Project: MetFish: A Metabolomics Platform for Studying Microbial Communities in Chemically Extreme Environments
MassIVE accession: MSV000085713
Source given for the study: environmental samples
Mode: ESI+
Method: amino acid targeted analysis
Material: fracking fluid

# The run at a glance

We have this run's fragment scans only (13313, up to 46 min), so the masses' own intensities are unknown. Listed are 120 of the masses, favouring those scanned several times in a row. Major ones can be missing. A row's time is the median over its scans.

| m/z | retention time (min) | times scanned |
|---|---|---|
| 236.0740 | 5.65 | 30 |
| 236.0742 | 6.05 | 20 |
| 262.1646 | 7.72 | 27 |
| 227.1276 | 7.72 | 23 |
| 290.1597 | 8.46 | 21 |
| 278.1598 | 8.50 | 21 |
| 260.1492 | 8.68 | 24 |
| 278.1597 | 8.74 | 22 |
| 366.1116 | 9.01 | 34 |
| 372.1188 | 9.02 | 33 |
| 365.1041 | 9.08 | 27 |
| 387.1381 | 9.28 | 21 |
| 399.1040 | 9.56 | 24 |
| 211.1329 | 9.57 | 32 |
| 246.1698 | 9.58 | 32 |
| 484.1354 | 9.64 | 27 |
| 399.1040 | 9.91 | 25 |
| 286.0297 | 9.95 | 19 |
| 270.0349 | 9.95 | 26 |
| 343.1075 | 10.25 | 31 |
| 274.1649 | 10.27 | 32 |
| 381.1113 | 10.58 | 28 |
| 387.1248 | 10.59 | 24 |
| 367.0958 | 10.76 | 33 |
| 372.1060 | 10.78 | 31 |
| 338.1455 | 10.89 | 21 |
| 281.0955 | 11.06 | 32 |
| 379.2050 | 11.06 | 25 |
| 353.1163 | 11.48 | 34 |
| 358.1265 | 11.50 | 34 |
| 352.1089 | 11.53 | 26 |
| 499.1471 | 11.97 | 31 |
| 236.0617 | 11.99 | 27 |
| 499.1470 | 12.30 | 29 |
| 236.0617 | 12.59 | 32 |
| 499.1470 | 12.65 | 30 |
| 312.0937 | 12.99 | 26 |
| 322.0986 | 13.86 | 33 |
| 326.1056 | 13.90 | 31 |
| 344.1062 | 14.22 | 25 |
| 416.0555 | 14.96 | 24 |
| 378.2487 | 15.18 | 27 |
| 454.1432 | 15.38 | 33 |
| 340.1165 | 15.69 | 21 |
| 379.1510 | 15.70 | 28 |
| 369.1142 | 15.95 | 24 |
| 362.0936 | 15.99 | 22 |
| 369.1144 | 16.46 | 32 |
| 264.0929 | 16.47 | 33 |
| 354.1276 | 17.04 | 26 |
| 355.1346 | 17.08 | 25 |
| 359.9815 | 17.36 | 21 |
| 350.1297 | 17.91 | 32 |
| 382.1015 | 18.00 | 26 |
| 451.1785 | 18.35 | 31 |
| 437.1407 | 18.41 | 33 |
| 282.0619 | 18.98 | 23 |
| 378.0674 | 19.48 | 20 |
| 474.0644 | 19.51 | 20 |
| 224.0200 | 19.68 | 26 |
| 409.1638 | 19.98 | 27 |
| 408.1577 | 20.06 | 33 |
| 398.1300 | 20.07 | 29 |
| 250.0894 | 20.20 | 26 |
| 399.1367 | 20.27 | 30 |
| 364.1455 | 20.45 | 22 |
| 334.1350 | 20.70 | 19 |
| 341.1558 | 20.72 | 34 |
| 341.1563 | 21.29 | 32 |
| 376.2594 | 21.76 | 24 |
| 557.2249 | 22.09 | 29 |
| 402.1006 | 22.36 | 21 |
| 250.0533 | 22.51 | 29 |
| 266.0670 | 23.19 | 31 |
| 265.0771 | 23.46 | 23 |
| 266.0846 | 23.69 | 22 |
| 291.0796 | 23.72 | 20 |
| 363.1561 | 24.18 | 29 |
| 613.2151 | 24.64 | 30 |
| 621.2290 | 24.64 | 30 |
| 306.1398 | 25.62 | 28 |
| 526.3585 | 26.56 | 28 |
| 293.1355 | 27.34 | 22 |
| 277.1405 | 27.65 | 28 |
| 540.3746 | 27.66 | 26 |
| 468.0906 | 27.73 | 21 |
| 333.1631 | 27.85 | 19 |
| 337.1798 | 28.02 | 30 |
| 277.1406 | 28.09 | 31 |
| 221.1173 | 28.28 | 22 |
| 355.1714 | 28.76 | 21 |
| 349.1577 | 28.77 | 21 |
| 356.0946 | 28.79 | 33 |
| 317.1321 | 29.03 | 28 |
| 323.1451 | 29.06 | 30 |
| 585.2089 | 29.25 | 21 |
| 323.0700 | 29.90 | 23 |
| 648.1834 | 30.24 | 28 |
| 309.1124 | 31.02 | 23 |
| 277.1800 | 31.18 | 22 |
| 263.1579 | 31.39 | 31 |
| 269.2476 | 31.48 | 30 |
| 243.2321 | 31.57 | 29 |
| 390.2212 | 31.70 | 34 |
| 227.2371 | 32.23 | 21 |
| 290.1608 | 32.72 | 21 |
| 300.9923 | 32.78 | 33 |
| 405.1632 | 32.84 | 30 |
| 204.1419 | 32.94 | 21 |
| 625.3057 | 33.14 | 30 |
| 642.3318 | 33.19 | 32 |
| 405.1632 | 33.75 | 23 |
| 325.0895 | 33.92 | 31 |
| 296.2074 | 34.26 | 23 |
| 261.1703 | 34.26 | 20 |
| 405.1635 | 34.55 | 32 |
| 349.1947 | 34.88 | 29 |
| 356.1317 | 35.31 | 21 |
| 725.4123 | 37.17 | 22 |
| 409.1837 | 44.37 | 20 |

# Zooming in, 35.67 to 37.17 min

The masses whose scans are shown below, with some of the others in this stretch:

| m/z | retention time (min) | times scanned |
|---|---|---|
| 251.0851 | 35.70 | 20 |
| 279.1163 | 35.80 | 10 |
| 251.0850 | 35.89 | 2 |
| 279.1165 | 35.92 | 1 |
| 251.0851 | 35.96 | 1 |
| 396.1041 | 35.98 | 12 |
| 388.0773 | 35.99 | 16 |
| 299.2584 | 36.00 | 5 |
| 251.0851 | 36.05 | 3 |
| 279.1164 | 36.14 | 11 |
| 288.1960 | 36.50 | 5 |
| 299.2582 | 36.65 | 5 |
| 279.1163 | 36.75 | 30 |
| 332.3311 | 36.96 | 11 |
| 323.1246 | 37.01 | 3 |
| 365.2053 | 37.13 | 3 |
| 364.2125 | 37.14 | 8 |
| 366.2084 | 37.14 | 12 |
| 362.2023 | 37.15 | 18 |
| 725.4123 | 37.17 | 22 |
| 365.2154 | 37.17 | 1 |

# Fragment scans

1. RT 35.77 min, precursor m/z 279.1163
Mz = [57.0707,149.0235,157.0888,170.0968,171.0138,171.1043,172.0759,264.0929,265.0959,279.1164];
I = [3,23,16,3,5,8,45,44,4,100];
C14H19N2O2S+; most likely C14H18N2O2S as [M+H]+. No structure assigned. Confidence 0.98.
Assigned peaks: 57.0707: C4H9+; 157.0888: C11H11N+•; 172.0759: C11H10NO+; 264.0929: C13H16N2O2S+•; 279.1164: C14H19N2O2S+ precursor
Possible structures for C14H18N2O2S [M+H]+ (probability): 5-(dimethylamino)-N,N-dimethylnaphthalene-1-sulfonamide, CN(C)c1cccc2c(S(=O)(=O)N(C)C)cccc12, p=21%; 5-(dimethylamino)-N-ethylnaphthalene-1-sulfonamide, CCNS(=O)(=O)c1cccc2c(N(C)C)cccc12, p=17%; not listed, p=62%

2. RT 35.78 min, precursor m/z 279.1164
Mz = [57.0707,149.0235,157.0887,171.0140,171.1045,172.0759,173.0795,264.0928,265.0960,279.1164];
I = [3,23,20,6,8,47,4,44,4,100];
C14H19N2O2S+; most likely C14H18N2O2S as [M+H]+. No structure assigned. Confidence 0.98.
Assigned peaks: 57.0707: C4H9+; 157.0887: C11H11N+•; 172.0759: C11H10NO+; 279.1164: C14H19N2O2S+ precursor
Possible structures for C14H18N2O2S [M+H]+ (probability): 5-(dimethylamino)-N,N-dimethylnaphthalene-1-sulfonamide, CN(C)c1cccc2c(S(=O)(=O)N(C)C)cccc12, p=21%; 5-(dimethylamino)-N-ethylnaphthalene-1-sulfonamide, CCNS(=O)(=O)c1cccc2c(N(C)C)cccc12, p=17%; not listed, p=62%

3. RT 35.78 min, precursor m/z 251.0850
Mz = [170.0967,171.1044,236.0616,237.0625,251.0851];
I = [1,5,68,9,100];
Dansylamide, CN(C)c1cccc2c(S(N)(=O)=O)cccc12 or a close isomer (C12H14N2O2S, [M+H]+). Confidence 0.98. Class: Naphthalenes.
Assigned peaks: 236.0616: C11H12N2O2S+•; 251.0851: C12H15N2O2S+ precursor
Possible structures for C12H14N2O2S [M+H]+ (probability): Dansylamide, CN(C)c1cccc2c(S(N)(=O)=O)cccc12, p=48%; not listed, p=52%

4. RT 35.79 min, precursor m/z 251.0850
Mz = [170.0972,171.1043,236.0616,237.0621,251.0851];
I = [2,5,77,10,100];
Dansylamide, CN(C)c1cccc2c(S(N)(=O)=O)cccc12 or a close isomer (C12H14N2O2S, [M+H]+). Confidence 0.99.
Assigned peaks: 236.0616: C11H12N2O2S+•; 251.0851: C12H15N2O2S+ precursor
Possible structures for C12H14N2O2S [M+H]+ (probability): Dansylamide, CN(C)c1cccc2c(S(N)(=O)=O)cccc12, p=48%; not listed, p=52%

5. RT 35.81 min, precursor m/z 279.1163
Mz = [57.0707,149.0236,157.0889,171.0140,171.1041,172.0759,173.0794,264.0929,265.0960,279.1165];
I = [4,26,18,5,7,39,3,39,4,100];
C14H19N2O2S+; most likely C14H18N2O2S as [M+H]+. No structure assigned. Confidence 0.98.
Assigned peaks: 57.0707: C4H9+; 157.0889: C11H11N+•; 172.0759: C11H10NO+; 264.0929: C13H16N2O2S+•; 279.1165: C14H19N2O2S+ precursor
Possible structures for C14H18N2O2S [M+H]+ (probability): 5-(dimethylamino)-N,N-dimethylnaphthalene-1-sulfonamide, CN(C)c1cccc2c(S(=O)(=O)N(C)C)cccc12, p=21%; 5-(dimethylamino)-N-ethylnaphthalene-1-sulfonamide, CCNS(=O)(=O)c1cccc2c(N(C)C)cccc12, p=17%; not listed, p=62%

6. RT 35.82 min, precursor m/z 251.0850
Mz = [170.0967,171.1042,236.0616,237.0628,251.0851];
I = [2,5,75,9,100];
Dansylamide, CN(C)c1cccc2c(S(N)(=O)=O)cccc12 or a close isomer (C12H14N2O2S, [M+H]+). Confidence 0.99. Class: Naphthalenes.
Assigned peaks: 236.0616: C11H12N2O2S+•; 251.0851: C12H15N2O2S+ precursor
Possible structures for C12H14N2O2S [M+H]+ (probability): Dansylamide, CN(C)c1cccc2c(S(N)(=O)=O)cccc12, p=48%; not listed, p=52%

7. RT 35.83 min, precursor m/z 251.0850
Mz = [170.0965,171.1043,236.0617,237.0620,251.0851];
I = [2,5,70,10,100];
Dansylamide, CN(C)c1cccc2c(S(N)(=O)=O)cccc12 or a close isomer (C12H14N2O2S, [M+H]+). Confidence 0.99.
Assigned peaks: 236.0617: C11H12N2O2S+•; 251.0851: C12H15N2O2S+ precursor
Possible structures for C12H14N2O2S [M+H]+ (probability): Dansylamide, CN(C)c1cccc2c(S(N)(=O)=O)cccc12, p=48%; not listed, p=52%

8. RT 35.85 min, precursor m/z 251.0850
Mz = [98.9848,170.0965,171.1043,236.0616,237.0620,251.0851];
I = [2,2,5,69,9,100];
Dansylamide, CN(C)c1cccc2c(S(N)(=O)=O)cccc12 or a close isomer (C12H14N2O2S, [M+H]+). Confidence 0.98.
Assigned peaks: 236.0616: C11H12N2O2S+•; 251.0851: C12H15N2O2S+ precursor
Possible structures for C12H14N2O2S [M+H]+ (probability): Dansylamide, CN(C)c1cccc2c(S(N)(=O)=O)cccc12, p=48%; not listed, p=52%

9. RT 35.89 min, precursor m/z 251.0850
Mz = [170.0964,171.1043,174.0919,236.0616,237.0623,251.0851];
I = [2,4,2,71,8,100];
Dansylamide, CN(C)c1cccc2c(S(N)(=O)=O)cccc12 or a close isomer (C12H14N2O2S, [M+H]+). Confidence 0.99.
Assigned peaks: 236.0616: C11H12N2O2S+•; 251.0851: C12H15N2O2S+ precursor
Possible structures for C12H14N2O2S [M+H]+ (probability): Dansylamide, CN(C)c1cccc2c(S(N)(=O)=O)cccc12, p=48%; not listed, p=52%

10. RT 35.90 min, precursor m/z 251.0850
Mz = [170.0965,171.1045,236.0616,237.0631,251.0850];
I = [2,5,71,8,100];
Dansylamide, CN(C)c1cccc2c(S(N)(=O)=O)cccc12 or a close isomer (C12H14N2O2S, [M+H]+). Confidence 0.99. Class: Naphthalenes.
Assigned peaks: 236.0616: C11H12N2O2S+•; 251.0850: C12H15N2O2S+ precursor
Possible structures for C12H14N2O2S [M+H]+ (probability): Dansylamide, CN(C)c1cccc2c(S(N)(=O)=O)cccc12, p=48%; not listed, p=52%

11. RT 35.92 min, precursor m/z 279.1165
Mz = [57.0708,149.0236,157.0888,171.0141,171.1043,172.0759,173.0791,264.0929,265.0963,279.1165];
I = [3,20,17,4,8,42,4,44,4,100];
C14H19N2O2S+; most likely C14H18N2O2S as [M+H]+. No structure assigned. Confidence 0.98.
Assigned peaks: 57.0708: C4H9+; 157.0888: C11H11N+•; 172.0759: C11H10NO+; 264.0929: C13H16N2O2S+•; 279.1165: C14H19N2O2S+ precursor
Possible structures for C14H18N2O2S [M+H]+ (probability): 5-(dimethylamino)-N,N-dimethylnaphthalene-1-sulfonamide, CN(C)c1cccc2c(S(=O)(=O)N(C)C)cccc12, p=21%; 5-(dimethylamino)-N-ethylnaphthalene-1-sulfonamide, CCNS(=O)(=O)c1cccc2c(N(C)C)cccc12, p=17%; not listed, p=62%

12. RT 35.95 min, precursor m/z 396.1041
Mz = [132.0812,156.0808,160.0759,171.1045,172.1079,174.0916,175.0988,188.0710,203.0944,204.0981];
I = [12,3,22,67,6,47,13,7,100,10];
Level 4: C16H17N3O9 | [M+H]+.
Assigned peaks: 132.0812: C9H10N+; 160.0759: C10H10NO+; 174.0916: C11H12NO+; 188.0710: C11H10NO2+; 203.0944: C12H13NO2+•

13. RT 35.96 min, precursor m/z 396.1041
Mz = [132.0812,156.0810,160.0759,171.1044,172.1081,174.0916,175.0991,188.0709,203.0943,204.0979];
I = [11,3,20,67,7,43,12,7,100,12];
Level 4: C16H17N3O9 | [M+H]+.
Assigned peaks: 132.0812: C9H10N+; 160.0759: C10H10NO+; 174.0916: C11H12NO+; 175.0991: C11H13NO+•; 188.0709: C11H10NO2+; 203.0943: C12H13NO2+•

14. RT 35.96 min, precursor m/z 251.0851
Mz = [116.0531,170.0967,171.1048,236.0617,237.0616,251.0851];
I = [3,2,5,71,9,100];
[M+H]+ of C12H14N2O2S: Dansylamide, CN(C)c1cccc2c(S(N)(=O)=O)cccc12. Confidence 0.91.
Assigned peaks: 236.0617: C11H12N2O2S+•; 251.0851: C12H15N2O2S+ precursor
Possible structures for C12H14N2O2S [M+H]+ (probability): Dansylamide, CN(C)c1cccc2c(S(N)(=O)=O)cccc12, p=91%; not listed, p=9%

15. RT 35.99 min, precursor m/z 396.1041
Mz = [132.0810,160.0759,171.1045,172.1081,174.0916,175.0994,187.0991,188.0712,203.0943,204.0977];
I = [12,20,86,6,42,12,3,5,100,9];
Formula C16H17N3O9 ([M+H]+), rings plus double bonds: 10. No structure assigned.
Assigned peaks: 132.0810: C9H10N+; 160.0759: C10H10NO+; 174.0916: C11H12NO+; 175.0994: C11H13NO+•; 188.0712: C11H10NO2+; 203.0943: C12H13NO2+•

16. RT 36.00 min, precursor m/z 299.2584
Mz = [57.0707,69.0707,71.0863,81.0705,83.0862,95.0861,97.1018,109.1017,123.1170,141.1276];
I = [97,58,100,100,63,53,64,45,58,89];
C18H35O3+; most likely C18H34O3 as [M+H]+. No structure assigned. Confidence 0.83.
Assigned peaks: 57.0707: C4H9+; 69.0707: C5H9+; 71.0863: C5H11+; 81.0705: C6H9+; 83.0862: C6H11+; 95.0861: C7H11+; 97.1018: C7H13+; 109.1017: C8H13+; 123.1170: C9H15+; 141.1276: C9H17O+
Possible structures for C18H34O3 [M+H]+ (probability): 9-Oxooctadecanoic acid, CCCCCCCCCC(=O)CCCCCCCC(=O)O, p=46%; 10-Oxooctadecanoic acid, CCCCCCCCC(=O)CCCCCCCCC(=O)O, p=5%; FA 18:1+1O, CCCCCCCCC1OC1CCCCCCCC(=O)O, p=4%; not listed, p=45%

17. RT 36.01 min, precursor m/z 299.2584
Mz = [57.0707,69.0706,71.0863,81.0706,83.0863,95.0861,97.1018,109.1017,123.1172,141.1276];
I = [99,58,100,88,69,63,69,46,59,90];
C18H35O3+; most likely C18H34O3 as [M+H]+. No structure assigned. Confidence 0.83. Class: Fatty Acyls.
Assigned peaks: 57.0707: C4H9+; 69.0706: C5H9+; 71.0863: C5H11+; 81.0706: C6H9+; 83.0863: C6H11+; 95.0861: C7H11+; 97.1018: C7H13+; 109.1017: C8H13+; 123.1172: C9H15+; 141.1276: C9H17O+
Possible structures for C18H34O3 [M+H]+ (probability): 9-Oxooctadecanoic acid, CCCCCCCCCC(=O)CCCCCCCC(=O)O, p=46%; 10-Oxooctadecanoic acid, CCCCCCCCC(=O)CCCCCCCCC(=O)O, p=5%; FA 18:1+1O, CCCCCCCCC1OC1CCCCCCCC(=O)O, p=4%; not listed, p=45%

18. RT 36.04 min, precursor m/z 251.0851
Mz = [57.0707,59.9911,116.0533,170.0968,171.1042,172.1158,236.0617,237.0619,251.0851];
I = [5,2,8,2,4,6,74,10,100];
Dansylamide, CN(C)c1cccc2c(S(N)(=O)=O)cccc12 or a close isomer (C12H14N2O2S, [M+H]+). Confidence 0.96. Class: Naphthalenes.
Assigned peaks: 57.0707: C4H9+; 116.0533: C5H10NS+; 236.0617: C11H12N2O2S+•; 251.0851: C12H15N2O2S+ precursor
Possible structures for C12H14N2O2S [M+H]+ (probability): Dansylamide, CN(C)c1cccc2c(S(N)(=O)=O)cccc12, p=47%; not listed, p=53%

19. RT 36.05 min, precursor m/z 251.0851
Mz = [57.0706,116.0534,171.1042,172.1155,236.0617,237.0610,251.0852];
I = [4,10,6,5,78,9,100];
[M+H]+ of C12H14N2O2S: Dansylamide, CN(C)c1cccc2c(S(N)(=O)=O)cccc12. Confidence 0.91.
Assigned peaks: 57.0706: C4H9+; 116.0534: C5H10NS+; 236.0617: C11H12N2O2S+•; 251.0852: C12H15N2O2S+ precursor
Possible structures for C12H14N2O2S [M+H]+ (probability): Dansylamide, CN(C)c1cccc2c(S(N)(=O)=O)cccc12, p=91%; not listed, p=9%

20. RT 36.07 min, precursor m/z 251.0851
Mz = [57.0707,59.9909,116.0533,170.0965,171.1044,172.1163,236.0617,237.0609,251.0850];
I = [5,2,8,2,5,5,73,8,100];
The ion is C12H15N2O2S+. Possibly formed in the source. Confidence 0.99.
Assigned peaks: 57.0707: C4H9+; 116.0533: C5H10NS+; 236.0617: C11H12N2O2S+•; 251.0850: C12H15N2O2S+ precursor

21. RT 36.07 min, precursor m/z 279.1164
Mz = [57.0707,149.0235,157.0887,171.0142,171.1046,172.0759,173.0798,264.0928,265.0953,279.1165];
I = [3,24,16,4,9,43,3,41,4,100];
C14H19N2O2S+; most likely C14H18N2O2S as [M+H]+. No structure assigned. Confidence 0.98.
Assigned peaks: 57.0707: C4H9+; 157.0887: C11H11N+•; 172.0759: C11H10NO+; 279.1165: C14H19N2O2S+ precursor
Possible structures for C14H18N2O2S [M+H]+ (probability): 5-(dimethylamino)-N,N-dimethylnaphthalene-1-sulfonamide, CN(C)c1cccc2c(S(=O)(=O)N(C)C)cccc12, p=21%; 5-(dimethylamino)-N-ethylnaphthalene-1-sulfonamide, CCNS(=O)(=O)c1cccc2c(N(C)C)cccc12, p=17%; not listed, p=62%

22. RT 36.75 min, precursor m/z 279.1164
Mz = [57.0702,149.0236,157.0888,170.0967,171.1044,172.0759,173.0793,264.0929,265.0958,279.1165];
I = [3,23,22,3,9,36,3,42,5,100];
[M+H]+ of C14H18N2O2S; a weak lead is 5-(dimethylamino)-N,N-dimethylnaphthalene-1-sulfonamide, CN(C)c1cccc2c(S(=O)(=O)N(C)C)cccc12 or something close to it. Confidence 0.50. Class: Naphthalenes.
Assigned peaks: 57.0702: C4H9+; 157.0888: C11H11N+•; 172.0759: C11H10NO+; 264.0929: C13H16N2O2S+•; 279.1165: C14H19N2O2S+ precursor
Possible structures for C14H18N2O2S [M+H]+ (probability): 5-(dimethylamino)-N,N-dimethylnaphthalene-1-sulfonamide, CN(C)c1cccc2c(S(=O)(=O)N(C)C)cccc12, p=17%; 5-(dimethylamino)-N-ethylnaphthalene-1-sulfonamide, CCNS(=O)(=O)c1cccc2c(N(C)C)cccc12, p=17%; not listed, p=66%

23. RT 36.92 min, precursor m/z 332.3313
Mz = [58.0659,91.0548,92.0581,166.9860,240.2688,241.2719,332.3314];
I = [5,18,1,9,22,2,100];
Benzyl-dimethyl-tetradecylammonium, CCCCCCCCCCCCCC[N+](C)(C)Cc1ccccc1 or a close isomer (C23H42N, [M]+). Confidence 0.95.
Assigned peaks: 58.0659: C3H8N+; 91.0548: C7H7+; 240.2688: C16H34N+; 332.3314: C23H42N+ precursor

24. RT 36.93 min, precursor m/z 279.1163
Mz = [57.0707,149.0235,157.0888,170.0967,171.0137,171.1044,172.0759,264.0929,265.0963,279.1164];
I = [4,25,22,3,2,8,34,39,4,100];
C14H19N2O2S+; most likely C14H18N2O2S as [M+H]+. No structure assigned. Confidence 0.98.
Assigned peaks: 57.0707: C4H9+; 157.0888: C11H11N+•; 172.0759: C11H10NO+; 264.0929: C13H16N2O2S+•; 279.1164: C14H19N2O2S+ precursor
Possible structures for C14H18N2O2S [M+H]+ (probability): 5-(dimethylamino)-N,N-dimethylnaphthalene-1-sulfonamide, CN(C)c1cccc2c(S(=O)(=O)N(C)C)cccc12, p=21%; 5-(dimethylamino)-N-ethylnaphthalene-1-sulfonamide, CCNS(=O)(=O)c1cccc2c(N(C)C)cccc12, p=17%; not listed, p=62%

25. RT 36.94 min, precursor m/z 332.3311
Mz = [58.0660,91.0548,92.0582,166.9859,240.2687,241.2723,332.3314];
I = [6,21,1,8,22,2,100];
Benzyl-dimethyl-tetradecylammonium, CCCCCCCCCCCCCC[N+](C)(C)Cc1ccccc1 or a close isomer (C23H42N, [M]+). Confidence 0.96.
Assigned peaks: 58.0660: C3H8N+; 91.0548: C7H7+; 240.2687: C16H34N+; 332.3314: C23H42N+ precursor

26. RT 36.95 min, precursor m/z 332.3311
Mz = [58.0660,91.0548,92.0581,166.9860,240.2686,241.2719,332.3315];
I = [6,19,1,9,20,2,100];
Benzyl-dimethyl-tetradecylammonium, CCCCCCCCCCCCCC[N+](C)(C)Cc1ccccc1 or a close isomer (C23H42N, [M]+). Confidence 0.95.
Assigned peaks: 58.0660: C3H8N+; 91.0548: C7H7+; 240.2686: C16H34N+; 332.3315: C23H42N+ precursor

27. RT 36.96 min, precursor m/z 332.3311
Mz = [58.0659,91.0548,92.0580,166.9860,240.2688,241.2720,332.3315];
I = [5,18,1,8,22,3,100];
Benzyl-dimethyl-tetradecylammonium, CCCCCCCCCCCCCC[N+](C)(C)Cc1ccccc1 or a close isomer (C23H42N, [M]+). Confidence 0.95.
Assigned peaks: 58.0659: C3H8N+; 91.0548: C7H7+; 240.2688: C16H34N+; 332.3315: C23H42N+ precursor

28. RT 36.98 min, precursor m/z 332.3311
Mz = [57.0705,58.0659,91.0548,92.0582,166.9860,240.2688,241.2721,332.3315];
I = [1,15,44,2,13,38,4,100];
Benzyl-dimethyl-tetradecylammonium, CCCCCCCCCCCCCC[N+](C)(C)Cc1ccccc1 or a close isomer (C23H42N, [M]+). Confidence 0.96.
Assigned peaks: 58.0659: C3H8N+; 91.0548: C7H7+; 240.2688: C16H34N+; 332.3315: C23H42N+ precursor

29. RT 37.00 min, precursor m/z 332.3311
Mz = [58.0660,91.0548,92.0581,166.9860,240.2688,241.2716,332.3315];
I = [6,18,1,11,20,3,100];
Benzyl-dimethyl-tetradecylammonium, CCCCCCCCCCCCCC[N+](C)(C)Cc1ccccc1 or a close isomer (C23H42N, [M]+). Confidence 0.95.
Assigned peaks: 58.0660: C3H8N+; 91.0548: C7H7+; 240.2688: C16H34N+; 332.3315: C23H42N+ precursor

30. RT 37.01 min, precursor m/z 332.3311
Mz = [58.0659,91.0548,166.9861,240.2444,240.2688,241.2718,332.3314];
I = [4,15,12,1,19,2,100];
Benzyl-dimethyl-tetradecylammonium, CCCCCCCCCCCCCC[N+](C)(C)Cc1ccccc1 or a close isomer (C23H42N, [M]+). Confidence 0.93. Class: Benzene and substituted derivatives.
Assigned peaks: 58.0659: C3H8N+; 91.0548: C7H7+; 240.2688: C16H34N+; 332.3314: C23H42N+ precursor

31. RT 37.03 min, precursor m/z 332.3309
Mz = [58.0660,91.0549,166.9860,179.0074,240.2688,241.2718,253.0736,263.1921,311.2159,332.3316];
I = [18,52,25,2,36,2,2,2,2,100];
Benzyl-dimethyl-tetradecylammonium, CCCCCCCCCCCCCC[N+](C)(C)Cc1ccccc1 or a close isomer (C23H42N, [M]+). Confidence 0.94. Class: Benzene and substituted derivatives.
Assigned peaks: 58.0660: C3H8N+; 91.0549: C7H7+; 240.2688: C16H34N+; 332.3316: C23H42N+ precursor

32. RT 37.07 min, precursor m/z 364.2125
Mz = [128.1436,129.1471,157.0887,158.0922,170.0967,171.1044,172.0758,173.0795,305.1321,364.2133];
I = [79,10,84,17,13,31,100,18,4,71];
Low-mass fragments fit 128.1436 C8H18N+.

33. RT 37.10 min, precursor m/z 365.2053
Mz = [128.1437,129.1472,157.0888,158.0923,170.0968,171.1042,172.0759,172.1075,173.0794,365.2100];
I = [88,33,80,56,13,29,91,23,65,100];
Low-mass fragments fit 128.1437 C8H18N+.

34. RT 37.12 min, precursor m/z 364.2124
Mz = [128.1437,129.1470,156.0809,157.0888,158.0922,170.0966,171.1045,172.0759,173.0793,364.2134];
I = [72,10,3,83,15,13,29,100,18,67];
The ion is best explained as C20H30NO5+.
Assigned peaks: 128.1437: C8H18N+; 157.0888: C11H11N+•; 172.0759: C11H10NO+; 364.2134: C20H30NO5+ precursor

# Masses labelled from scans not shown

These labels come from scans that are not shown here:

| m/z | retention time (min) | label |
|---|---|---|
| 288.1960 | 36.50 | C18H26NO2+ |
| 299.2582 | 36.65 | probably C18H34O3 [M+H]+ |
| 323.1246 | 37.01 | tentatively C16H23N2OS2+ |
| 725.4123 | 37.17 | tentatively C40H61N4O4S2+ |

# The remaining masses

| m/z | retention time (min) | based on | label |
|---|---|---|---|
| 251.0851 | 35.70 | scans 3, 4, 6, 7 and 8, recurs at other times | Dansylamide or an isomer, C12H14N2O2S [M+H]+ (perhaps background, or a peak's tail) |
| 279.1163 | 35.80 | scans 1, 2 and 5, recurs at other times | probably C14H18N2O2S [M+H]+ (perhaps background, or a peak's tail) |
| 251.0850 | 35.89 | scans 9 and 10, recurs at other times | Dansylamide or an isomer, C12H14N2O2S [M+H]+ (perhaps background, or a peak's tail) |
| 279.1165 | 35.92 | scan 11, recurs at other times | probably C14H18N2O2S [M+H]+ (perhaps background, or a peak's tail) |
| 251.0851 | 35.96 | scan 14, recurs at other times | Dansylamide, C12H14N2O2S [M+H]+ (perhaps background, or a peak's tail) |
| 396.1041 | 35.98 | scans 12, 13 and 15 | probably C16H17N3O9 [M+H]+ |
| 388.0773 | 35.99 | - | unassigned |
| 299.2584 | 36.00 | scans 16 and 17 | probably C18H34O3 [M+H]+ |
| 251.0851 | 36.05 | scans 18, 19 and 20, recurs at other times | Dansylamide or an isomer, C12H14N2O2S [M+H]+ (perhaps background, or a peak's tail) |
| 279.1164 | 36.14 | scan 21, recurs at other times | probably C14H18N2O2S [M+H]+ (perhaps background, or a peak's tail) |
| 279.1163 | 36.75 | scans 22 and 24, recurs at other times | tentatively 5-(dimethylamino)-N,N-dimethylnaphthalene-1-sulfonamide or an isomer, C14H18N2O2S [M+H]+ (perhaps background, or a peak's tail) |
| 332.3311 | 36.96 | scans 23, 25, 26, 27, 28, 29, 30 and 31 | Benzyl-dimethyl-tetradecylammonium or an isomer, C23H42N [M]+, usually a lab contaminant |
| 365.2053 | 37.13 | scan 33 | unassigned |
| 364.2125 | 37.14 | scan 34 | C20H30NO5+ |
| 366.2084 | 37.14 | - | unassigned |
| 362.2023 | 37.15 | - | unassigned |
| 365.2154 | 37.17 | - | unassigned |